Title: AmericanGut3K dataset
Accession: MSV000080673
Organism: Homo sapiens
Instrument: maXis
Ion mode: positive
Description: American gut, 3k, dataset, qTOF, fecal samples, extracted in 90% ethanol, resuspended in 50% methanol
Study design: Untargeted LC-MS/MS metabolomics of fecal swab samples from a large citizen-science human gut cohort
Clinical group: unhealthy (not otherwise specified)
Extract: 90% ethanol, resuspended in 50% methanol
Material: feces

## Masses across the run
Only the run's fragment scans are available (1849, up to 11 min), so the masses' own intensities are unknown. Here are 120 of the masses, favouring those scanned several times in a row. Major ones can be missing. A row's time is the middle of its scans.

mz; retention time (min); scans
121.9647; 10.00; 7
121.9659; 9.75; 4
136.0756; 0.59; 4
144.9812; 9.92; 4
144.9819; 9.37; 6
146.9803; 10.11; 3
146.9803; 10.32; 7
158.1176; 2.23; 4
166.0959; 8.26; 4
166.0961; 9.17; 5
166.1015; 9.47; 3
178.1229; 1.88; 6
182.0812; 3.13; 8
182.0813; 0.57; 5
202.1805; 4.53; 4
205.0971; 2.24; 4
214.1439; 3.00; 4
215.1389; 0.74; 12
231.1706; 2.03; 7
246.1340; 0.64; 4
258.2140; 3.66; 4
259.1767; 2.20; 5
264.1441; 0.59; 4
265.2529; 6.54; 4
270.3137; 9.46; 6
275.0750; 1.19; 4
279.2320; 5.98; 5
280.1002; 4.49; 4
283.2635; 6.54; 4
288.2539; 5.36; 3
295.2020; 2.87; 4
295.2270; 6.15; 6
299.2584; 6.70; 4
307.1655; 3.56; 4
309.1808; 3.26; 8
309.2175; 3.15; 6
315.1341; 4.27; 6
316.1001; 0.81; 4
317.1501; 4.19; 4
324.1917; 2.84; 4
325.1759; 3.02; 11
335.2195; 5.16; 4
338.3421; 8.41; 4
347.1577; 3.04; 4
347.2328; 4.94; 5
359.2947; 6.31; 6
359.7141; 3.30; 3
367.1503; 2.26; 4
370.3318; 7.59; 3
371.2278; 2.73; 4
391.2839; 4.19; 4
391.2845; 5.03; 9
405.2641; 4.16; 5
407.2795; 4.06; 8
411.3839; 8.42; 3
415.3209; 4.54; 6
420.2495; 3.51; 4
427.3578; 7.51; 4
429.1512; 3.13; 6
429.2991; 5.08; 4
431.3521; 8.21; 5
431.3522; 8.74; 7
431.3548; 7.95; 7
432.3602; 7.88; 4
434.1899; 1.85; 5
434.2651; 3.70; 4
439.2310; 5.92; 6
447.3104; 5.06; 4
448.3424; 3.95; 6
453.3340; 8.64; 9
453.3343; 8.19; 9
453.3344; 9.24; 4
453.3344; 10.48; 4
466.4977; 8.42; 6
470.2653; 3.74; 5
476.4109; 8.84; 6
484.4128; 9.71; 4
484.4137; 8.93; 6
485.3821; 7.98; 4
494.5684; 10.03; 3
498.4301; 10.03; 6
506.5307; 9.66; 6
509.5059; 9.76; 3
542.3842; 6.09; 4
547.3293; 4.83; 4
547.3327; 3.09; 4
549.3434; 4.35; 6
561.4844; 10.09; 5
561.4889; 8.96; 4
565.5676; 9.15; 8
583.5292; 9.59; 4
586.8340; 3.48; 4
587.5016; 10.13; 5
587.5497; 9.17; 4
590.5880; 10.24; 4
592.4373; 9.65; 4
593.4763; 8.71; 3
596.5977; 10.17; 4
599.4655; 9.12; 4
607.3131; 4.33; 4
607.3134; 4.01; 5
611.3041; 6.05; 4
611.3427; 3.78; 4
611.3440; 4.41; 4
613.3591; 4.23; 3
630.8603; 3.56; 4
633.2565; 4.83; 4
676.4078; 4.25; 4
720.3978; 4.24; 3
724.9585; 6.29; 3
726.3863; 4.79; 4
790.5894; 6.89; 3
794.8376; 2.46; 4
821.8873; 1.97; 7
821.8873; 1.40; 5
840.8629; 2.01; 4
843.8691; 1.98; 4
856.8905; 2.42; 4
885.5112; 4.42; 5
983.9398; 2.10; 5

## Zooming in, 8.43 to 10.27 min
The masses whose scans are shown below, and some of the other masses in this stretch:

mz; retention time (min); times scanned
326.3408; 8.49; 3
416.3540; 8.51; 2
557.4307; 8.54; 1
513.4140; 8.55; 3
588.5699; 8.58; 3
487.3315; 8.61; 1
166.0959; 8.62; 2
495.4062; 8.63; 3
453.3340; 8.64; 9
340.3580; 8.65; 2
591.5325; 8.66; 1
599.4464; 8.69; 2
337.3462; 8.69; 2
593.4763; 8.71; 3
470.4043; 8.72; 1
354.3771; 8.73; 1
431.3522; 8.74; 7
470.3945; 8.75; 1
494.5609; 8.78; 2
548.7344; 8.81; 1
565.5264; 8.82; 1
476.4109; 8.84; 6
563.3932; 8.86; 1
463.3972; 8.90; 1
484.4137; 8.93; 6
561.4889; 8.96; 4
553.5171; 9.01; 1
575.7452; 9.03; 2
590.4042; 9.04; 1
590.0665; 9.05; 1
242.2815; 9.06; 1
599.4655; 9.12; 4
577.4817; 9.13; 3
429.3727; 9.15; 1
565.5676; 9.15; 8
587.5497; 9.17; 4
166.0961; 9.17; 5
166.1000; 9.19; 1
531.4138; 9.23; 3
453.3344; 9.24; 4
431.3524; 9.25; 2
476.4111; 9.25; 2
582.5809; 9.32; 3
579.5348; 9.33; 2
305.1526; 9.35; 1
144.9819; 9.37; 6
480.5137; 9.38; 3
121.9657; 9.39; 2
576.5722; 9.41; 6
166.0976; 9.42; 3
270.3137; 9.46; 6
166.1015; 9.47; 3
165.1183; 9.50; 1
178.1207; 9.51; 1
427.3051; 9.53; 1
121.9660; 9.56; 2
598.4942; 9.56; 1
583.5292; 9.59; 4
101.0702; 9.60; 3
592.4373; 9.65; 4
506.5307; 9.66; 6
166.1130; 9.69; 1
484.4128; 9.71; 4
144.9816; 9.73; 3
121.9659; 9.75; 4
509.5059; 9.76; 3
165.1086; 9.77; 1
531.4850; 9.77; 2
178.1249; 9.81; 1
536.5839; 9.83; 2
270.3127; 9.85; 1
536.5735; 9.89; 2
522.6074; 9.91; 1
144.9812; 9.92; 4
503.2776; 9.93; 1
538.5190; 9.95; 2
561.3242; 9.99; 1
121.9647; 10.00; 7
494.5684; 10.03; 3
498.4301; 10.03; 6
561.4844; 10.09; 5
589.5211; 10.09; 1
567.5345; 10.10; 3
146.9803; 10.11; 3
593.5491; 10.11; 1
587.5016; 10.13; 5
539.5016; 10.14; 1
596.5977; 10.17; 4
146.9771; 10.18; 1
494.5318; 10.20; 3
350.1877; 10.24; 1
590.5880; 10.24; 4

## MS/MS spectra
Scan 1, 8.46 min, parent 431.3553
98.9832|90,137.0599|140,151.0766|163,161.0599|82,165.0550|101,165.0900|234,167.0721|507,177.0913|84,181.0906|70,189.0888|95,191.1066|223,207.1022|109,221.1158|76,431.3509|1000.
Fragments with one fitting formula: 137.0599 C8H9O2+. No confident formula. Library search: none.

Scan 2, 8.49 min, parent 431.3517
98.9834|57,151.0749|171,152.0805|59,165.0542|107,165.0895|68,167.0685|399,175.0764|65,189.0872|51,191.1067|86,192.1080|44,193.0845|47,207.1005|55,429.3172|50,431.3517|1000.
Ion formula probably C28H47O3+. A better scan would help confirm this.

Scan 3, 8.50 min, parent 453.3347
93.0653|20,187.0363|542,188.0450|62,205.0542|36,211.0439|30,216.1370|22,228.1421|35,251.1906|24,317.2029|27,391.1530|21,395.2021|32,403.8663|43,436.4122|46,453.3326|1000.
Ion formula probably C28H46NaO3+. Another ion of the same compound would help confirm this.
Assigned peaks: m/z 187.0363 C9H8NaO3+; m/z 188.0450 C9H9NaO3+•; m/z 453.3326 C28H46NaO3+ (precursor)

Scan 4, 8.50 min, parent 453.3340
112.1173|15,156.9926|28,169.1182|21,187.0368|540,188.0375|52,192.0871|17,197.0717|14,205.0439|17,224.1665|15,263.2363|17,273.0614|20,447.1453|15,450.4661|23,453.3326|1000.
Ion formula probably C28H46NaO3+. Another ion of the same compound would help confirm this.
Assigned peaks: m/z 187.0368 C9H8NaO3+; m/z 453.3326 C28H46NaO3+ (precursor)

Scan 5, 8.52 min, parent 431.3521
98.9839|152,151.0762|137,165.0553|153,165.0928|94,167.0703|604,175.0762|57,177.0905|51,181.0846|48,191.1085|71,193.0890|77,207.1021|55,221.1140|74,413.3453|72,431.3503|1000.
Ion formula probably C28H47O3+. A better scan would help confirm this.
Assigned peaks: m/z 165.0553 C9H9O3+; m/z 167.0703 C9H11O3+; m/z 177.0905 C11H13O2+; m/z 181.0846 C10H13O3+; m/z 207.1021 C12H15O3+; m/z 431.3503 C28H47O3+ (precursor)

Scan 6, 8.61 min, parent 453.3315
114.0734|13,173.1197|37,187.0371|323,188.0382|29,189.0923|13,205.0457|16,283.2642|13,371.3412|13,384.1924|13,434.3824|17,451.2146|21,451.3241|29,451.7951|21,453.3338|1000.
Ion formula probably C28H46NaO3+. Another ion of the same compound would help confirm this.
Assigned peaks: m/z 187.0371 C9H8NaO3+; m/z 453.3338 C28H46NaO3+ (precursor)

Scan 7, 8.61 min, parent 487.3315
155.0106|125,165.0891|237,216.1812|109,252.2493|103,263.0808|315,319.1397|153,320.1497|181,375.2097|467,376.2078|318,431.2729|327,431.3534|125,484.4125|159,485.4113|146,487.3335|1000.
Ion formula probably C30H48O3P+. A better scan would help confirm this.

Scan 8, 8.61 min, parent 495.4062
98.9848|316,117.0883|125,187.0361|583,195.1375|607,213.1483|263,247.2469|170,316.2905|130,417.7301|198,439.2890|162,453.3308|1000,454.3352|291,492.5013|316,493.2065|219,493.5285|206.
Ion formula probably C30H55O5+. A better scan would help confirm this.

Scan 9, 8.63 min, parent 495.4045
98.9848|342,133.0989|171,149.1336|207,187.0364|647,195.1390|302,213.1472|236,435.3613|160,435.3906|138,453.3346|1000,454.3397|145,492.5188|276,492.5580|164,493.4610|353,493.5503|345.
Ion formula probably C30H55O5+. A better scan would help confirm this.

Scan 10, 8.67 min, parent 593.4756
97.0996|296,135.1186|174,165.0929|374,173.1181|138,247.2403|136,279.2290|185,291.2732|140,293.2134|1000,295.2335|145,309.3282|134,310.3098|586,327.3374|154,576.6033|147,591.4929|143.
Ion formula probably C36H65O6+. A better scan would help confirm this. Much of the strong signal is not assigned to this ion.

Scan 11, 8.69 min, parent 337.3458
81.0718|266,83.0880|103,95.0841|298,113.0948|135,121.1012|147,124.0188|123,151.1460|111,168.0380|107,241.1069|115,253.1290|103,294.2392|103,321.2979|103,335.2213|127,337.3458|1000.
Fragments with one fitting formula: 121.1012 C9H13+. No confident formula. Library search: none.

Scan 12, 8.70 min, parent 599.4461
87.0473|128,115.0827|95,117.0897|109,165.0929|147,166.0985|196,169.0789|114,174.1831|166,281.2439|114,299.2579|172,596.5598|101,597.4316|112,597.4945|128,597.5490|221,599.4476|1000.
Ion formula probably C32H64NaO8+. A better scan would help confirm this.

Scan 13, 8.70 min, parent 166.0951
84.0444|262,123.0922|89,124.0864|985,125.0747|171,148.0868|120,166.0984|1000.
Ion C8H12N3O+, likely [M+H]+ of C8H11N3O; structure open.
Assigned peaks: m/z 84.0444 C4H6NO+ (loss of C4H6N2); m/z 123.0922 C7H11N2+ (loss of HNCO); m/z 124.0864 C6H10N3+ (loss of C2H2O); m/z 148.0868 C8H10N3+ (loss of H2O); m/z 166.0984 C8H12N3O+ (precursor)
Ranked candidates for C8H11N3O [M+H]+: CC(=O)Nc1ccc(C)c(N)n1 (in silico), p=8%; CC(=O)Nc1cc(C)cc(N)n1 (in silico), p=4%; CC(=O)Nc1nc(N)ccc1C (in silico), p=3%; not listed, p=85%

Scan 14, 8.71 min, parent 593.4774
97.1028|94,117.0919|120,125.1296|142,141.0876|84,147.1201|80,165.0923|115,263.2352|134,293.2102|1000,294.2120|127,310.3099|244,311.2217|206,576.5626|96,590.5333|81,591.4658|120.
Composition C36H65O6+; not identified further.
Assigned peaks: m/z 263.2352 C18H31O+; m/z 293.2102 C18H29O3+; m/z 311.2217 C18H31O4+

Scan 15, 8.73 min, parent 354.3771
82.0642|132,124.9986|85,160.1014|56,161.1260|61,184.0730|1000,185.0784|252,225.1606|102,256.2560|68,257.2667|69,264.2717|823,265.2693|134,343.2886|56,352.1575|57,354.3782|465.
Fragments with one fitting formula: 82.0642 C5H8N+. No confident formula. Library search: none.

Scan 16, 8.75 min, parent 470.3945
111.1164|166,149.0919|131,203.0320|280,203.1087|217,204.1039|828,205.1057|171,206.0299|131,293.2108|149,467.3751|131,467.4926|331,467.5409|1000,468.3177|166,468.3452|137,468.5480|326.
Fragments with one fitting formula: 149.0919 C5H13N2O3+, 111.1164 C8H15+. No confident formula. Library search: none.

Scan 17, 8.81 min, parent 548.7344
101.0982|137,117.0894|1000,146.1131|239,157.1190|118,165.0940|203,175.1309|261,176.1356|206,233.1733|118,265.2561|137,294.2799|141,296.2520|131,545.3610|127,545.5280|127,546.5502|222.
No confident formula. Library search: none.

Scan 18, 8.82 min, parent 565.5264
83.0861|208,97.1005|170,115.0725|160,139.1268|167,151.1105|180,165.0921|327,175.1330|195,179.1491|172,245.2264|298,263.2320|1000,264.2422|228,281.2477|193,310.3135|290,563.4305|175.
Fragments with one fitting formula: 97.1005 C7H13+, 83.0861 C6H11+. No confident formula. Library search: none.

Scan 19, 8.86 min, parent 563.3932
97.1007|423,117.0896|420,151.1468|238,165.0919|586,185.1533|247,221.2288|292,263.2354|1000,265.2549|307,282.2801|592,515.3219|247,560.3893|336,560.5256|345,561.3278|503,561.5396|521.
Ion formula probably C33H55O7+.

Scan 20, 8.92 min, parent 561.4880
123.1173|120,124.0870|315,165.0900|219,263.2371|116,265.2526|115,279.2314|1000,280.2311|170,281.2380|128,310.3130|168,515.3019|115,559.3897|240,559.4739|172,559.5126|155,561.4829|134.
Composition C36H65O4+; not identified further.
Assigned peaks: m/z 123.1173 C9H15+; m/z 165.0900 C10H13O2+; m/z 263.2371 C18H31O+; m/z 265.2526 C18H33O+; m/z 279.2314 C18H31O2+; m/z 561.4829 C36H65O4+ (precursor)

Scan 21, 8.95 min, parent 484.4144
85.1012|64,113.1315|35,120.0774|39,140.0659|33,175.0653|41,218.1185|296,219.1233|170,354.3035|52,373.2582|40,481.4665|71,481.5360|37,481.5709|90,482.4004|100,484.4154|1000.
Fragments with one fitting formula: 113.1315 C8H17+, 85.1012 C6H13+. No confident formula. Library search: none.

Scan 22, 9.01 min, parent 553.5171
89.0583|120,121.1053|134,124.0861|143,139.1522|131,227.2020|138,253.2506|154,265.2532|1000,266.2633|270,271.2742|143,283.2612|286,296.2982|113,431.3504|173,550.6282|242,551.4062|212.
Ion formula probably C35H69O4+.

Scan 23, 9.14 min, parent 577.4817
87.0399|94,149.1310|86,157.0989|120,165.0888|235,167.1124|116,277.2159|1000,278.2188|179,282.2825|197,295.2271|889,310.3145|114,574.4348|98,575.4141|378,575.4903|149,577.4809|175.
Composition C36H65O5+; not identified further.
Assigned peaks: m/z 277.2159 C18H29O2+; m/z 295.2271 C18H31O3+; m/z 577.4809 C36H65O5+ (precursor)

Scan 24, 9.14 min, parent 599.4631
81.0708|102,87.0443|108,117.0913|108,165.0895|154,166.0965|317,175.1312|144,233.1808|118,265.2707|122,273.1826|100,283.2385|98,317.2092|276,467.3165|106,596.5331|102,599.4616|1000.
Composition C36H64NaO5+; not identified further. Another ion of the same compound would help confirm this.

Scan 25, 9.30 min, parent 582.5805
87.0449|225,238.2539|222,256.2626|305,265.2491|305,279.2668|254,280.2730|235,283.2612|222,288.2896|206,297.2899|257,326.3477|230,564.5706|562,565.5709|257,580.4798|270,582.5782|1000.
Ion formula probably C37H76NO3+.

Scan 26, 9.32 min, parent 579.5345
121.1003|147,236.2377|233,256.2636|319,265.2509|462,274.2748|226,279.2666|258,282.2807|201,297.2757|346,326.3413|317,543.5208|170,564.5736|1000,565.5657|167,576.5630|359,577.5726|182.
Ion formula probably C37H71O4+. Much of the strong signal is not assigned to this ion.

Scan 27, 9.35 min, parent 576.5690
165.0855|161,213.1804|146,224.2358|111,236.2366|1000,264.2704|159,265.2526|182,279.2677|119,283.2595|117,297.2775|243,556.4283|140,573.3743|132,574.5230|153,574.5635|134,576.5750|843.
Ranked ion formulas (unconfirmed): C38H74NO2+, score 0.15. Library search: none.

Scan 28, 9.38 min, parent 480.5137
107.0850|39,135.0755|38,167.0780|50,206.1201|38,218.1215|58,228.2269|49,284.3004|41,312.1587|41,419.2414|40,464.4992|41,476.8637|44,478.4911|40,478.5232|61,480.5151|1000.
Ion formula probably C32H66NO+. A better scan would help confirm this.

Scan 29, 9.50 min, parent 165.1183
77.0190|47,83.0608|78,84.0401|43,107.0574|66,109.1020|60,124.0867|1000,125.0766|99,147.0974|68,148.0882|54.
No confident formula. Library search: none.

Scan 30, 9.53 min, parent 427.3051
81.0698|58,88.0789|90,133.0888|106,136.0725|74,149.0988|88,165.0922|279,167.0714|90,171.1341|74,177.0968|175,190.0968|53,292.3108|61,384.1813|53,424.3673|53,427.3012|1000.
Ion formula probably C22H44NaO6+. A better scan would help confirm this.

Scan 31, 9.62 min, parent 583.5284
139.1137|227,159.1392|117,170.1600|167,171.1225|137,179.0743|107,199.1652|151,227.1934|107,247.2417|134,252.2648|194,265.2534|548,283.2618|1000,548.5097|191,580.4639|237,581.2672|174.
Ion formula probably C36H71O5+.

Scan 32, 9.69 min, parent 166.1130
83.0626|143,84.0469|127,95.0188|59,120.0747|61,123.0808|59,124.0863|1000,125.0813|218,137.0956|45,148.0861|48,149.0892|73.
No confident formula. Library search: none.

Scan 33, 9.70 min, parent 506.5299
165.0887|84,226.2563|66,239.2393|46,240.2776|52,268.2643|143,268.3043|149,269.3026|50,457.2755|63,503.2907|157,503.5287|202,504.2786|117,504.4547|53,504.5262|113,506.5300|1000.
Ion formula probably C34H68NO+. A better scan would help confirm this.

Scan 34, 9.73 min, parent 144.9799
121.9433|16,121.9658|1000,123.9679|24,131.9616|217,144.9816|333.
Reads as inorganic or metal-containing ion. A better scan would help confirm this.

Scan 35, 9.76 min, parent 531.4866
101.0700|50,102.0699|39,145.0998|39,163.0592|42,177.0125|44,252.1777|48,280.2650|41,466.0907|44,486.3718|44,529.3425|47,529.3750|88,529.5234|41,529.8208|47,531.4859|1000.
Composition C32H64N2NaO2+; not identified further. Another ion of the same compound would help confirm this.

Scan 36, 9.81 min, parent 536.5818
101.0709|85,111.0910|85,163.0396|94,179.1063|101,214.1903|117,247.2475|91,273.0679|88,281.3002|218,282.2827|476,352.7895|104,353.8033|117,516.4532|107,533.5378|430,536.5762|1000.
Fragments with one fitting formula: 111.0910 C6H11N2+, 101.0709 C4H9N2O+. No confident formula. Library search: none.

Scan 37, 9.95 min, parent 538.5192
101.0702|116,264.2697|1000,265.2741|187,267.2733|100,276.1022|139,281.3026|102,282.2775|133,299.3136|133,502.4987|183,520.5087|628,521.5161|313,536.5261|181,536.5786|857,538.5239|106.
The fragments point to ceramide: Cer 18:1;O2/16:0, C34H67NO3, [M+H]+.
Assigned peaks: m/z 282.2775 C18H36NO+; m/z 502.4987 C34H64NO+ (loss of 2 H2O); m/z 520.5087 C34H66NO2+ (loss of H2O); m/z 538.5239 C34H68NO3+ (precursor)

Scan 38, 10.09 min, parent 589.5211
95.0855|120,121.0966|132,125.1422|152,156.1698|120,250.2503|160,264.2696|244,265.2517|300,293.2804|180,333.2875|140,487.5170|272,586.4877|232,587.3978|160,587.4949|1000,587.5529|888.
Fragments with one fitting formula: 121.0966 C4H13N2O2+, 95.0855 C7H11+. No confident formula. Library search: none.

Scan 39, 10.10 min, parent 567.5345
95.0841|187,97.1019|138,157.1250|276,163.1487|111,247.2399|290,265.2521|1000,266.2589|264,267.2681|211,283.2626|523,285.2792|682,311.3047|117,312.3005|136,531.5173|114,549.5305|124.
Composition C36H71O4+; not identified further. Class: Fatty Acyls.
Assigned peaks: m/z 97.1019 C7H13+; m/z 163.1487 C12H19+; m/z 265.2521 C18H33O+; m/z 267.2681 C18H35O+; m/z 283.2626 C18H35O2+; m/z 285.2792 C18H37O2+

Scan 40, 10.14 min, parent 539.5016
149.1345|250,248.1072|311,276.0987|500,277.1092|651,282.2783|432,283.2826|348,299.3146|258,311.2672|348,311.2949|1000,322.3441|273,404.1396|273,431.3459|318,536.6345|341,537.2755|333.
Ion formula probably C34H67O4+. A better scan would help confirm this. Much of the strong signal is not assigned to this ion.

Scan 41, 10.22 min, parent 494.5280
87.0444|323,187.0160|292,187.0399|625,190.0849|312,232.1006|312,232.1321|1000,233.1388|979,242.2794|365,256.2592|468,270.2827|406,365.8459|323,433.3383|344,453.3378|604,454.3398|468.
Fragments with one fitting formula: 87.0444 C4H7O2+. No confident formula. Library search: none.

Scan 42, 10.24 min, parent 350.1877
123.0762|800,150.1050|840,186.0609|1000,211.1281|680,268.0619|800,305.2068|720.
Ion formula probably C21H24N3O2+. A better scan would help confirm this.

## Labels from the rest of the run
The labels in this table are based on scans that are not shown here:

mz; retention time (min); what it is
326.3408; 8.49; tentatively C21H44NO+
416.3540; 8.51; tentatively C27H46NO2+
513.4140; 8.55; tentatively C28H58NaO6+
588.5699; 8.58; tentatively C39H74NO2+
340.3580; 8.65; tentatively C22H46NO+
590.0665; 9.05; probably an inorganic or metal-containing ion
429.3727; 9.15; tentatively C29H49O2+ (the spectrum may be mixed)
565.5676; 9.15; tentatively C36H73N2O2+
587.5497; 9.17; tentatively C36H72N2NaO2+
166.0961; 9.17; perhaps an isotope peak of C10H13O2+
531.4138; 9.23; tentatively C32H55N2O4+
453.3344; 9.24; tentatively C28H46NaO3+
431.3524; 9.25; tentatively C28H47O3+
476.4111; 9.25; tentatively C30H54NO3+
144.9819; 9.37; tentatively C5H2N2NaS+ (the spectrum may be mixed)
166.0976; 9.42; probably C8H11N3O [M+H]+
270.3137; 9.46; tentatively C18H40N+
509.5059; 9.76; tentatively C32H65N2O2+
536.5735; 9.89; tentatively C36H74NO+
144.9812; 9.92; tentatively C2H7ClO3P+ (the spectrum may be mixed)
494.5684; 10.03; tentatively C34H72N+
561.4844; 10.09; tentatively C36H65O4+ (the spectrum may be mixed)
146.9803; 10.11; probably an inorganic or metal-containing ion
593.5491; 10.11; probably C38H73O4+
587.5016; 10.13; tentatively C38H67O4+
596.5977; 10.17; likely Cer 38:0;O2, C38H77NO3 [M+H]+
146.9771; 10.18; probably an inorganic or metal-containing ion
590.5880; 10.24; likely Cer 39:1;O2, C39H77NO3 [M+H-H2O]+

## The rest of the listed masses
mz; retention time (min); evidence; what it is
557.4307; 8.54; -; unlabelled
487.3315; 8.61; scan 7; tentatively C30H48O3P+
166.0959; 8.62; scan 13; probably C8H11N3O [M+H]+
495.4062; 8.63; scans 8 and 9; tentatively C30H55O5+
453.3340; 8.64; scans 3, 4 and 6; tentatively C28H46NaO3+
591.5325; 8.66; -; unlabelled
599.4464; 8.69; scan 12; tentatively C32H64NaO8+
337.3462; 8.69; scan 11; unlabelled
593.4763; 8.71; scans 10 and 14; tentatively C36H65O6+ (the spectrum may be mixed)
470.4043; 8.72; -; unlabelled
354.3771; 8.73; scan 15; unlabelled
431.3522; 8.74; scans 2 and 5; tentatively C28H47O3+
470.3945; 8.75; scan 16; unlabelled
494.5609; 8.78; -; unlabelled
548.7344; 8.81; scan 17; unlabelled
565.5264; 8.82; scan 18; unlabelled
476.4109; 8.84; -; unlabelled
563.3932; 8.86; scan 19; tentatively C33H55O7+
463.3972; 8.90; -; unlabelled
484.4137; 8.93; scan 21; unlabelled
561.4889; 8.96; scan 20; C36H65O4+
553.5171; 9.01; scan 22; tentatively C35H69O4+
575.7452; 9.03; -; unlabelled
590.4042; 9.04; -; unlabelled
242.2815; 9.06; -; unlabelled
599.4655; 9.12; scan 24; probably C36H64NaO5+
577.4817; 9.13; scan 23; C36H65O5+
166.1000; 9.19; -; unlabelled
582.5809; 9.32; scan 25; tentatively C37H76NO3+
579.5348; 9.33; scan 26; tentatively C37H71O4+ (the spectrum may be mixed)
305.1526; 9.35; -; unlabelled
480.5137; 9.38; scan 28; tentatively C32H66NO+
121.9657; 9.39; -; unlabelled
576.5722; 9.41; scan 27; unlabelled
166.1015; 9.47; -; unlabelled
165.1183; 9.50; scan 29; unlabelled
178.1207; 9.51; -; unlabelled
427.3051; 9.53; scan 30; tentatively C22H44NaO6+
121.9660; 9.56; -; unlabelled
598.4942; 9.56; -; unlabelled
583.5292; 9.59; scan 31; tentatively C36H71O5+
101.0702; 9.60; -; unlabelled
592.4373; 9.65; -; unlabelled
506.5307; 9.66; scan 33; tentatively C34H68NO+
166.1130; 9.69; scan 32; unlabelled
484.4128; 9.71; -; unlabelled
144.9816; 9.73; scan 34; probably an inorganic or metal-containing ion
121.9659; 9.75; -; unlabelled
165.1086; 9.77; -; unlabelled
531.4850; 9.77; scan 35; probably C32H64N2NaO2+
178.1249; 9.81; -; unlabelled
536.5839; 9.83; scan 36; unlabelled
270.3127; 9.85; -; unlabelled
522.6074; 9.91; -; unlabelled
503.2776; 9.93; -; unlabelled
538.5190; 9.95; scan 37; Cer 18:1;O2/16:0, C34H67NO3 [M+H]+
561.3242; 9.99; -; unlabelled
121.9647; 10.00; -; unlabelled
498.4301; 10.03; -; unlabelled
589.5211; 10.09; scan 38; unlabelled
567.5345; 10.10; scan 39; C36H71O4+
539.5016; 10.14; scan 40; tentatively C34H67O4+ (the spectrum may be mixed)
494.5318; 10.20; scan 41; unlabelled
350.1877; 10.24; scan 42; tentatively C21H24N3O2+